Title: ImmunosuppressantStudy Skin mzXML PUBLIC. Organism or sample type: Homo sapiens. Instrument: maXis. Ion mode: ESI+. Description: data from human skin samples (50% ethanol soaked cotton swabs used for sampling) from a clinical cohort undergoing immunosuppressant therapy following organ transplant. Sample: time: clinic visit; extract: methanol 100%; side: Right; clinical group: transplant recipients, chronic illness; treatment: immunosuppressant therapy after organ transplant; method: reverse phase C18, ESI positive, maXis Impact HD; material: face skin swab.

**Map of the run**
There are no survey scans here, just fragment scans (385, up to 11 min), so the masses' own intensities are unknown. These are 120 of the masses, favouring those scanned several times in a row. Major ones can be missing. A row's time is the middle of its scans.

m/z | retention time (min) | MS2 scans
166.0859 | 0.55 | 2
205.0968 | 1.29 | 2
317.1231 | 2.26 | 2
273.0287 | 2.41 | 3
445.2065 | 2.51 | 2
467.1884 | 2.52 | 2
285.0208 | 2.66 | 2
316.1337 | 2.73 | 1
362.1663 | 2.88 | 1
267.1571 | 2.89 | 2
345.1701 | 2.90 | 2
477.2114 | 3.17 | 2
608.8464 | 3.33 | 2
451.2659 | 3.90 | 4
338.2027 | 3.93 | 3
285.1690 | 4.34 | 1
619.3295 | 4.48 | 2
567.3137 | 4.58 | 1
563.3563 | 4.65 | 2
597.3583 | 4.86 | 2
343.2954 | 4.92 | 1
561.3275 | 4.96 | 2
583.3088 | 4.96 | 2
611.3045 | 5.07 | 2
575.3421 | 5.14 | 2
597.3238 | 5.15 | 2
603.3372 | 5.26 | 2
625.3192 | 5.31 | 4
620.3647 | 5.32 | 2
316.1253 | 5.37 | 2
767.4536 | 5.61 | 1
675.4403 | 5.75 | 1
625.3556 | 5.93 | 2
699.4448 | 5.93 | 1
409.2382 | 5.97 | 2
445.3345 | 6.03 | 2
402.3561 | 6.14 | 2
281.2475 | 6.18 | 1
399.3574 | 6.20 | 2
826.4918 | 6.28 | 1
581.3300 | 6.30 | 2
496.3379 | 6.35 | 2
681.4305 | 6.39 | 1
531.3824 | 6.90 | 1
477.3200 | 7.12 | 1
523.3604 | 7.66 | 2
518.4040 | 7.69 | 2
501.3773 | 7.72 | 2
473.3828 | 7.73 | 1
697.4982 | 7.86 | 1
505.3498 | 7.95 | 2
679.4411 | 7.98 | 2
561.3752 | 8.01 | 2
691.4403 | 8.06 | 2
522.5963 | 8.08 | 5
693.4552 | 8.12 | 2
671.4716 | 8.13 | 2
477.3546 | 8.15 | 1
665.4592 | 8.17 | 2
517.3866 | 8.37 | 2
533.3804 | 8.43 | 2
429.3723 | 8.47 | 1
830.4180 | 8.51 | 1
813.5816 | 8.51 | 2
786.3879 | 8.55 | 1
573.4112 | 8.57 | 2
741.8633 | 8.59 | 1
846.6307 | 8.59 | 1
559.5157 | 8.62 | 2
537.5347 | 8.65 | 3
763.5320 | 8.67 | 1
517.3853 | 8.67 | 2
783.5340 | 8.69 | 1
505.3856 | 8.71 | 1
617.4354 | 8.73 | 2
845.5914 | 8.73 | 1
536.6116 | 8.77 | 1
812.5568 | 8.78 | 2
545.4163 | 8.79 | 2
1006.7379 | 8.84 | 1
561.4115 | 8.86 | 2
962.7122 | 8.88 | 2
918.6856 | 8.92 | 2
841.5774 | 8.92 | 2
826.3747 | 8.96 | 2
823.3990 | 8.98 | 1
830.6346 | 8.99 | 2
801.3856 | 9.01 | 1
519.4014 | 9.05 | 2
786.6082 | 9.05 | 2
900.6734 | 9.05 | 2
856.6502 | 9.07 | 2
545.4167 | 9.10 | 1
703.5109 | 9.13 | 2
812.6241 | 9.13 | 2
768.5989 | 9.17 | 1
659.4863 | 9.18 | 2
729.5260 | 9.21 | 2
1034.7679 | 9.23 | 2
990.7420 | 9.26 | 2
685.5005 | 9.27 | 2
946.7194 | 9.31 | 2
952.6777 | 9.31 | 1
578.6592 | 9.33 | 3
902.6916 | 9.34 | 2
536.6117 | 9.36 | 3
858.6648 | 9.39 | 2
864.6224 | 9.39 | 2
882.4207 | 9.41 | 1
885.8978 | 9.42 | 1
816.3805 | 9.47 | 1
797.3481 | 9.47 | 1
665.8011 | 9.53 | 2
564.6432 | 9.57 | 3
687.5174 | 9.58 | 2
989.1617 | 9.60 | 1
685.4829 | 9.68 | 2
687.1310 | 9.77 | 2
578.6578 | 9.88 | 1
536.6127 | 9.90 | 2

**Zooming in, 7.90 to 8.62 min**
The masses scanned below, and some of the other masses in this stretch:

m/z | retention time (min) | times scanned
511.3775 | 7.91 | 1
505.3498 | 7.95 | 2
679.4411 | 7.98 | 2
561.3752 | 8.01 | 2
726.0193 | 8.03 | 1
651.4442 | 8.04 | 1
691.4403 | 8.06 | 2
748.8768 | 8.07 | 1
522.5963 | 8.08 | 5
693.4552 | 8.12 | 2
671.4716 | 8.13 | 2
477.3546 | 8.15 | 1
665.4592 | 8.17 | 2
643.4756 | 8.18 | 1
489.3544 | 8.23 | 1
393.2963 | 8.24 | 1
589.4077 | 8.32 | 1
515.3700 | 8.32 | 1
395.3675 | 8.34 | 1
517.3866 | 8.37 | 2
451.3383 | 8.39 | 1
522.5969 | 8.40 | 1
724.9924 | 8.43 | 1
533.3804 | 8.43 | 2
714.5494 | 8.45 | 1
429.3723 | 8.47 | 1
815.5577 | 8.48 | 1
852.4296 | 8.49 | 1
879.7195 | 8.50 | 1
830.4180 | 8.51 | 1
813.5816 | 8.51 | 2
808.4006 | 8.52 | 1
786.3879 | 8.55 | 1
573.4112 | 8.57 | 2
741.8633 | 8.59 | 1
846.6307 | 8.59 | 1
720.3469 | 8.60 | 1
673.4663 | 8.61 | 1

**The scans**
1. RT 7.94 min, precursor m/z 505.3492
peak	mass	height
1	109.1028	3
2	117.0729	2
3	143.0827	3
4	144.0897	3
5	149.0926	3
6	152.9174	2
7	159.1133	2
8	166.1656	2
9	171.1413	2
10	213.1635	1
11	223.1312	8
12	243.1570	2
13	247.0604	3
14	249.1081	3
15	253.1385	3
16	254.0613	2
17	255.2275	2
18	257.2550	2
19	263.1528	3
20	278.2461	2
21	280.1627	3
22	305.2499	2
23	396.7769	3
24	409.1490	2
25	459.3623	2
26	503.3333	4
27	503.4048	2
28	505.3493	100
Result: Tentative composition C28H50NaO6+. A better scan would help confirm this.

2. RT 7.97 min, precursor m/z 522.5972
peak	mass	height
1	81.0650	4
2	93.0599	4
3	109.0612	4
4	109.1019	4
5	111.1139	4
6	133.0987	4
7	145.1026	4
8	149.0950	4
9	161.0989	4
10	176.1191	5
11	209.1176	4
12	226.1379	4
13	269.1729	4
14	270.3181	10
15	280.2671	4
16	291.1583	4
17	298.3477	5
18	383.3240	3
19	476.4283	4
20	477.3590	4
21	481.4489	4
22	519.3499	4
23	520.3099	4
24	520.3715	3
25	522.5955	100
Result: The ion is C36H76N+.

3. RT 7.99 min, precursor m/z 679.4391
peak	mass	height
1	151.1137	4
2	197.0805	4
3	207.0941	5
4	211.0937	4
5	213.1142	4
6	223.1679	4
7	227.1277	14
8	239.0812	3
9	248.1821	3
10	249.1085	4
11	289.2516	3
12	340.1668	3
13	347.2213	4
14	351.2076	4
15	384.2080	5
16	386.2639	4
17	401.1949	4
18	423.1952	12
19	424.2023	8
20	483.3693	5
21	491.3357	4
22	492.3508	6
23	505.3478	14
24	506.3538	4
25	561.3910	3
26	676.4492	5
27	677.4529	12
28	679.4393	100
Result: Tentative composition C36H64NaO10+.
Peak assignments:
679.4393 precursor
505.3478 C28H50NaO6+
483.3693 C28H51O6+
249.1085 C12H18NaO4+
227.1277 C12H19O4+
211.0937 C9H16NaO4+
197.0805 C10H13O4+

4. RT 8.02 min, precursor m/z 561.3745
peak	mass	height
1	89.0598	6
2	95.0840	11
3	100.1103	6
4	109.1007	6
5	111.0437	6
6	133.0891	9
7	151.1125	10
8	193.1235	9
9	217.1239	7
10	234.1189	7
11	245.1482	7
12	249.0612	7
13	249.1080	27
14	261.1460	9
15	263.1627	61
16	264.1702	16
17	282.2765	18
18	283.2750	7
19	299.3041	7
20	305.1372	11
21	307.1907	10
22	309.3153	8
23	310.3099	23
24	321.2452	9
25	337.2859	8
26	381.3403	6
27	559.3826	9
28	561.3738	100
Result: Tentative composition C31H54NaO7+. A better scan would help confirm this.
Peak assignments:
561.3738 precursor
309.3153 C21H41O+
307.1907 C18H27O4+
261.1460 C14H22NaO3+
193.1235 C12H17O2+
151.1125 C10H15O+
111.0437 C6H7O2+
109.1007 C8H13+

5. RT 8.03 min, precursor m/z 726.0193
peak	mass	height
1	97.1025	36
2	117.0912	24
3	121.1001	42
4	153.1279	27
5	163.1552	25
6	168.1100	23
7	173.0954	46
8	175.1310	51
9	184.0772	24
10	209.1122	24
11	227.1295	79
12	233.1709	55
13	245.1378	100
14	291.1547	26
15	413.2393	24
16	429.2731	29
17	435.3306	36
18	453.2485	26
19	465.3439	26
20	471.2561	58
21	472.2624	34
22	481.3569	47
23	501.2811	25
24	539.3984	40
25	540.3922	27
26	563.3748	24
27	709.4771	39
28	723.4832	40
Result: Low-mass fragments fit 163.1552 C6H19N4O+, 153.1279 C10H17O+. Formula: undetermined. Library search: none.

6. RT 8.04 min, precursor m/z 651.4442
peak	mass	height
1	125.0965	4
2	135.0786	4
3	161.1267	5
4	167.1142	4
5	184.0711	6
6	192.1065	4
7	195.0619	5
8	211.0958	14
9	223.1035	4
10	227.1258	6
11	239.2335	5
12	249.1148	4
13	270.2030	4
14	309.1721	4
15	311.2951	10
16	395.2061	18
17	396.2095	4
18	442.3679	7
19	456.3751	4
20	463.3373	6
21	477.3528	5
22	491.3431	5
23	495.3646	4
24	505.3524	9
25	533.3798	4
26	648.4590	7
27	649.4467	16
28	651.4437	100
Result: Low-mass fragments fit 125.0965 C8H13O+. Formula: undetermined. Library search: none.

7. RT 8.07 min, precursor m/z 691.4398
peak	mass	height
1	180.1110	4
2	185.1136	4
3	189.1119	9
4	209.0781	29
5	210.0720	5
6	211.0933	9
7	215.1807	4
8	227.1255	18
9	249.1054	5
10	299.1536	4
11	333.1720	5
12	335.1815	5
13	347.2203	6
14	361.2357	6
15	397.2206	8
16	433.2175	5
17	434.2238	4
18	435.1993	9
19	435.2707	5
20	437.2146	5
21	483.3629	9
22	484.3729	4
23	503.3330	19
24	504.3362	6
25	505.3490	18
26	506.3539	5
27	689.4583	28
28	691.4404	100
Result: Tentative composition C37H64NaO10+.
Peak assignments:
691.4404 precursor
505.3490 C28H50NaO6+
503.3330 C28H48NaO6+
483.3629 C26H52NaO6+
435.2707 C23H40NaO6+
435.1993 C21H32NaO8+
433.2175 C22H34NaO7+
333.1720 C19H25O5+
227.1255 C10H20NaO4+
215.1807 C16H23+
211.0933 C9H16NaO4+
209.0781 C9H14NaO4+
189.1119 C9H17O4+

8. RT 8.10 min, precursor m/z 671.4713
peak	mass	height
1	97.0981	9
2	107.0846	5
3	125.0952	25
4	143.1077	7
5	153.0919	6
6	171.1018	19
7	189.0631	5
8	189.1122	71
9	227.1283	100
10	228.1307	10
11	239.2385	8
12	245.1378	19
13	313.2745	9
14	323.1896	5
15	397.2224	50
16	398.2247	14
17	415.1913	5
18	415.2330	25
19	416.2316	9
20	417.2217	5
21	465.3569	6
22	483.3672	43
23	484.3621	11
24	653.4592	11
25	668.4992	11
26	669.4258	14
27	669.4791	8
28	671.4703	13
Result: Tentative composition C37H67O10+.
Peak assignments:
671.4703 precursor
653.4592 C37H65O9+
483.3672 C28H51O6+
465.3569 C28H49O5+
415.2330 C21H35O8+
397.2224 C21H33O7+
313.2745 C19H37O3+
245.1378 C12H21O5+
239.2385 C16H31O+
227.1283 C12H19O4+
189.1122 C9H17O4+
171.1018 C9H15O3+
153.0919 C9H13O2+
143.1077 C8H15O2+
125.0952 C8H13O+
107.0846 C8H11+

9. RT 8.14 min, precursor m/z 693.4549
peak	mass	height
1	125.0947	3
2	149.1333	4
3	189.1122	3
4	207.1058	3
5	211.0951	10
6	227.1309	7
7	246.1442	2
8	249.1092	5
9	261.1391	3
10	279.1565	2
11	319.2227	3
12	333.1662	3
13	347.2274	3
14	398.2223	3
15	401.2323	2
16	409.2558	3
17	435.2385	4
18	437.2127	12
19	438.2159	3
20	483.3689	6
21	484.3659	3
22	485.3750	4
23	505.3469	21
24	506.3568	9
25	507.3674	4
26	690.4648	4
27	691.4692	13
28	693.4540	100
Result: Tentative composition C37H66NaO10+.
Peak assignments:
693.4540 precursor
505.3469 C28H50NaO6+
437.2127 C21H34NaO8+
409.2558 C21H38NaO6+
401.2323 C22H34NaO5+
333.1662 C17H26NaO5+
319.2227 C18H32NaO3+
279.1565 C14H24NaO4+
249.1092 C12H18NaO4+
211.0951 C9H16NaO4+
189.1122 C9H17O4+
149.1333 C11H17+
125.0947 C6H14NaO+

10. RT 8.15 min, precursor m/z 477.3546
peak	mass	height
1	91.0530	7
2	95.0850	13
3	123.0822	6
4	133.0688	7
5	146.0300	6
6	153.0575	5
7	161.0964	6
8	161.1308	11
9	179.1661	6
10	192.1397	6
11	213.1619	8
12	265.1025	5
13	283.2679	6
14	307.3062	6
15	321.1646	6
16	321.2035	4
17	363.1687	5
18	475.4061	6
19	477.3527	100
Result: Tentative composition C27H50NaO5+. The call may need more than this one scan.

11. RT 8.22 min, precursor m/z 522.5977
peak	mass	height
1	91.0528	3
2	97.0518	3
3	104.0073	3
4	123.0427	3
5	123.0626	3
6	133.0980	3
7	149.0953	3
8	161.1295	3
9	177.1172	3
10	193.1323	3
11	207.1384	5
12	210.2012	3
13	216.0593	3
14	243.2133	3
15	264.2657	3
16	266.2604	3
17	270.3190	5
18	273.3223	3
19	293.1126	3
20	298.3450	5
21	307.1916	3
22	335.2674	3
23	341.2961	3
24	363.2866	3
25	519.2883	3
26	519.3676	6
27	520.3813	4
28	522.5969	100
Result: Tentative composition C36H76N+.

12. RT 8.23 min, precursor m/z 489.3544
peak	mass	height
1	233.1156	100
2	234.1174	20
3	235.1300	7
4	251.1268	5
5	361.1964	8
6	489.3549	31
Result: Likely formula C28H50O5 ([M+Na]+, ion C28H50NaO5+). A better scan would help confirm this.
Peak assignments:
489.3549 precursor
361.1964 C19H30NaO5+
235.1300 C12H20NaO3+
233.1156 C12H18NaO3+

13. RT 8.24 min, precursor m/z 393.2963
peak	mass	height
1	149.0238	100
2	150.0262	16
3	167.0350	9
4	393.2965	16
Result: Likely formula C22H42O4 ([M+Na]+, ion C22H42NaO4+).

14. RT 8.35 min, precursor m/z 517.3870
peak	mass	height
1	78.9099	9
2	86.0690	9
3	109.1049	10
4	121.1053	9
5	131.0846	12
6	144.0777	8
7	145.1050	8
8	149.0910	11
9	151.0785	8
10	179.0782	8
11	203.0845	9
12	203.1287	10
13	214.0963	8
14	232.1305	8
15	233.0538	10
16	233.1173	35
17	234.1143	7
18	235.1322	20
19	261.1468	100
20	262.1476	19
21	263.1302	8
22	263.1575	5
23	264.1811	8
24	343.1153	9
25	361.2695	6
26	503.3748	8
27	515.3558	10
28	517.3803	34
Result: Likely formula C30H54O5 ([M+Na]+, ion C30H54NaO5+). A better scan would help confirm this.
Peak assignments:
361.2695 C21H38NaO3+
261.1468 C14H22NaO3+
235.1322 C14H19O3+
233.1173 C14H17O3+
203.1287 C10H19O4+
131.0846 C10H11+

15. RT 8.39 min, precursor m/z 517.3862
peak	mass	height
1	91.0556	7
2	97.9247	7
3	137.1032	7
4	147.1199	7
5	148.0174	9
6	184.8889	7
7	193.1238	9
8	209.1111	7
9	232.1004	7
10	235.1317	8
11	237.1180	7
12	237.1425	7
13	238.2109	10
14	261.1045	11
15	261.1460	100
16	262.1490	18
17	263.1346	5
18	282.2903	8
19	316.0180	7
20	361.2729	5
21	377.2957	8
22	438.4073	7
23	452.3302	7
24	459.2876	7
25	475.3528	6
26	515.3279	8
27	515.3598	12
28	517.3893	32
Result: Likely formula C30H54O5 ([M+Na]+, ion C30H54NaO5+). A better scan would help confirm this.
Peak assignments:
517.3893 precursor
261.1460 C14H22NaO3+

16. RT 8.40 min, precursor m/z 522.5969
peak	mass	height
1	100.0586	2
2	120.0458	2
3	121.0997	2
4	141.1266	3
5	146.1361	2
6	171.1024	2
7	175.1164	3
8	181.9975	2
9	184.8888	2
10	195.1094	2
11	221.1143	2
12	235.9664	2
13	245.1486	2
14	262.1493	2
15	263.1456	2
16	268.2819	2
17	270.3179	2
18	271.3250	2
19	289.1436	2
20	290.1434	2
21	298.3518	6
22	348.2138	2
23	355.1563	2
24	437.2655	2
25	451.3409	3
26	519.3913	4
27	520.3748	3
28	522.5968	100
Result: Tentative composition C36H76N+.

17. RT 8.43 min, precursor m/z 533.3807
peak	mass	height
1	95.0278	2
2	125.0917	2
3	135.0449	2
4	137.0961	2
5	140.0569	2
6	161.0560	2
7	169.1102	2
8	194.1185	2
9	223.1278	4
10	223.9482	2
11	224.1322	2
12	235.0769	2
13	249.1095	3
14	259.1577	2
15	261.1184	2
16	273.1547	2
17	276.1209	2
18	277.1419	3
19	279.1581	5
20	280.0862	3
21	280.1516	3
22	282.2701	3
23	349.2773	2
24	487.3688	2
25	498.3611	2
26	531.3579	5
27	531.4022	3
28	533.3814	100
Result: The ion is C30H54NaO6+. This ion alone may not settle the call.

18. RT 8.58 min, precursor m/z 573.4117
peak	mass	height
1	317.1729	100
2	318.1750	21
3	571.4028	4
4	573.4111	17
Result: Likely formula C33H58O6 ([M+Na]+, ion C33H58NaO6+).
Peak assignments:
573.4111 precursor
317.1729 C17H26NaO4+

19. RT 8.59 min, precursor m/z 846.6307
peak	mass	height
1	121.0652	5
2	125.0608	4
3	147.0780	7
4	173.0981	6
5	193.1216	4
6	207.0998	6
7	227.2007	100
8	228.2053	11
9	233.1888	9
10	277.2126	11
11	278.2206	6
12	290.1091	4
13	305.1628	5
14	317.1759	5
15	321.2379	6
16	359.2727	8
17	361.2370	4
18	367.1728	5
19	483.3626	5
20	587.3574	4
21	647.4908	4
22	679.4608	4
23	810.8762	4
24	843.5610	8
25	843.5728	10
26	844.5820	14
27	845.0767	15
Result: Tentative composition C46H88NO12+.
Peak assignments:
679.4608 C35H67O12+
361.2370 C22H33O4+
359.2727 C27H35+
317.1759 C19H25O4+
290.1091 C8H20NO10+
233.1888 C16H25O+
227.2007 C14H27O2+
193.1216 C12H17O2+
125.0608 C7H9O2+
121.0652 C8H9O+

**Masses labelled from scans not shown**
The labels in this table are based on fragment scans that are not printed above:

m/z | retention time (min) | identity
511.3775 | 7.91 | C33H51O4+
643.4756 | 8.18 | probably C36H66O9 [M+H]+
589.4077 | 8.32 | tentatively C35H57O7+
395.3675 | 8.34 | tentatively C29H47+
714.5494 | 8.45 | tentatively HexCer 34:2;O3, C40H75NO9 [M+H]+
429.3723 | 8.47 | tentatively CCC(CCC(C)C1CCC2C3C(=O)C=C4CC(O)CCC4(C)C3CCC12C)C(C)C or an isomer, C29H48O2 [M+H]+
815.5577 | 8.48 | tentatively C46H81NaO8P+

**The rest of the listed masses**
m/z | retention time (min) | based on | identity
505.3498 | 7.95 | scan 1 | tentatively C28H50NaO6+
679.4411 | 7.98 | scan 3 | tentatively C36H64NaO10+
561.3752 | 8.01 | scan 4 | tentatively C31H54NaO7+
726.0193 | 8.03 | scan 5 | unassigned
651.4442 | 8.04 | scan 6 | unassigned
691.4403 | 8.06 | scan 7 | tentatively C37H64NaO10+
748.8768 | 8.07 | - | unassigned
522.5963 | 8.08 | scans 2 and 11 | probably C36H76N+
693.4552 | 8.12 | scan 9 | tentatively C37H66NaO10+
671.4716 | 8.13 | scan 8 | tentatively C37H67O10+
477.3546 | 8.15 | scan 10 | tentatively C27H50NaO5+
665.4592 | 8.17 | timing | probably [M+Na]+ of the molecule that gives 643.4756 (C36H66O9)
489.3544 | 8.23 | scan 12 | probably C28H50O5 [M+Na]+
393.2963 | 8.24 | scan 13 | probably C22H42O4 [M+Na]+
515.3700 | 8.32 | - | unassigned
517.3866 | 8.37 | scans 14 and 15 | probably C30H54O5 [M+Na]+
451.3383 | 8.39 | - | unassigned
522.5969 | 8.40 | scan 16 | tentatively C36H76N+
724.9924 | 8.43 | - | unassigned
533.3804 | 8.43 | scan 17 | probably C30H54NaO6+
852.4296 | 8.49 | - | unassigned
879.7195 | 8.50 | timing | probably [2M+Na]+ of the molecule that gives 429.3723 (C29H48O2)
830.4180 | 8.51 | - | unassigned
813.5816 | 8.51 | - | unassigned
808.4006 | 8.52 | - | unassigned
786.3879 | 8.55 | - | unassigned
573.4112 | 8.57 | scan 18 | probably C33H58O6 [M+Na]+
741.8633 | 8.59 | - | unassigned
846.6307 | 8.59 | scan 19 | tentatively C46H88NO12+
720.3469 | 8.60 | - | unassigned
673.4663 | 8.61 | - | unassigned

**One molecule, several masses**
- At 8.18 min, 2 masses probably come from one molecule, C36H66O9: 643.4756 [M+H]+ and 665.4592 [M+Na]+.
- At 8.47 min, 2 masses probably come from one molecule, tentatively CCC(CCC(C)C1CCC2C3C(=O)C=C4CC(O)CCC4(C)C3CCC12C)C(C)C or an isomer (C29H48O2): 429.3723 [M+H]+ and 879.7195 [2M+Na]+.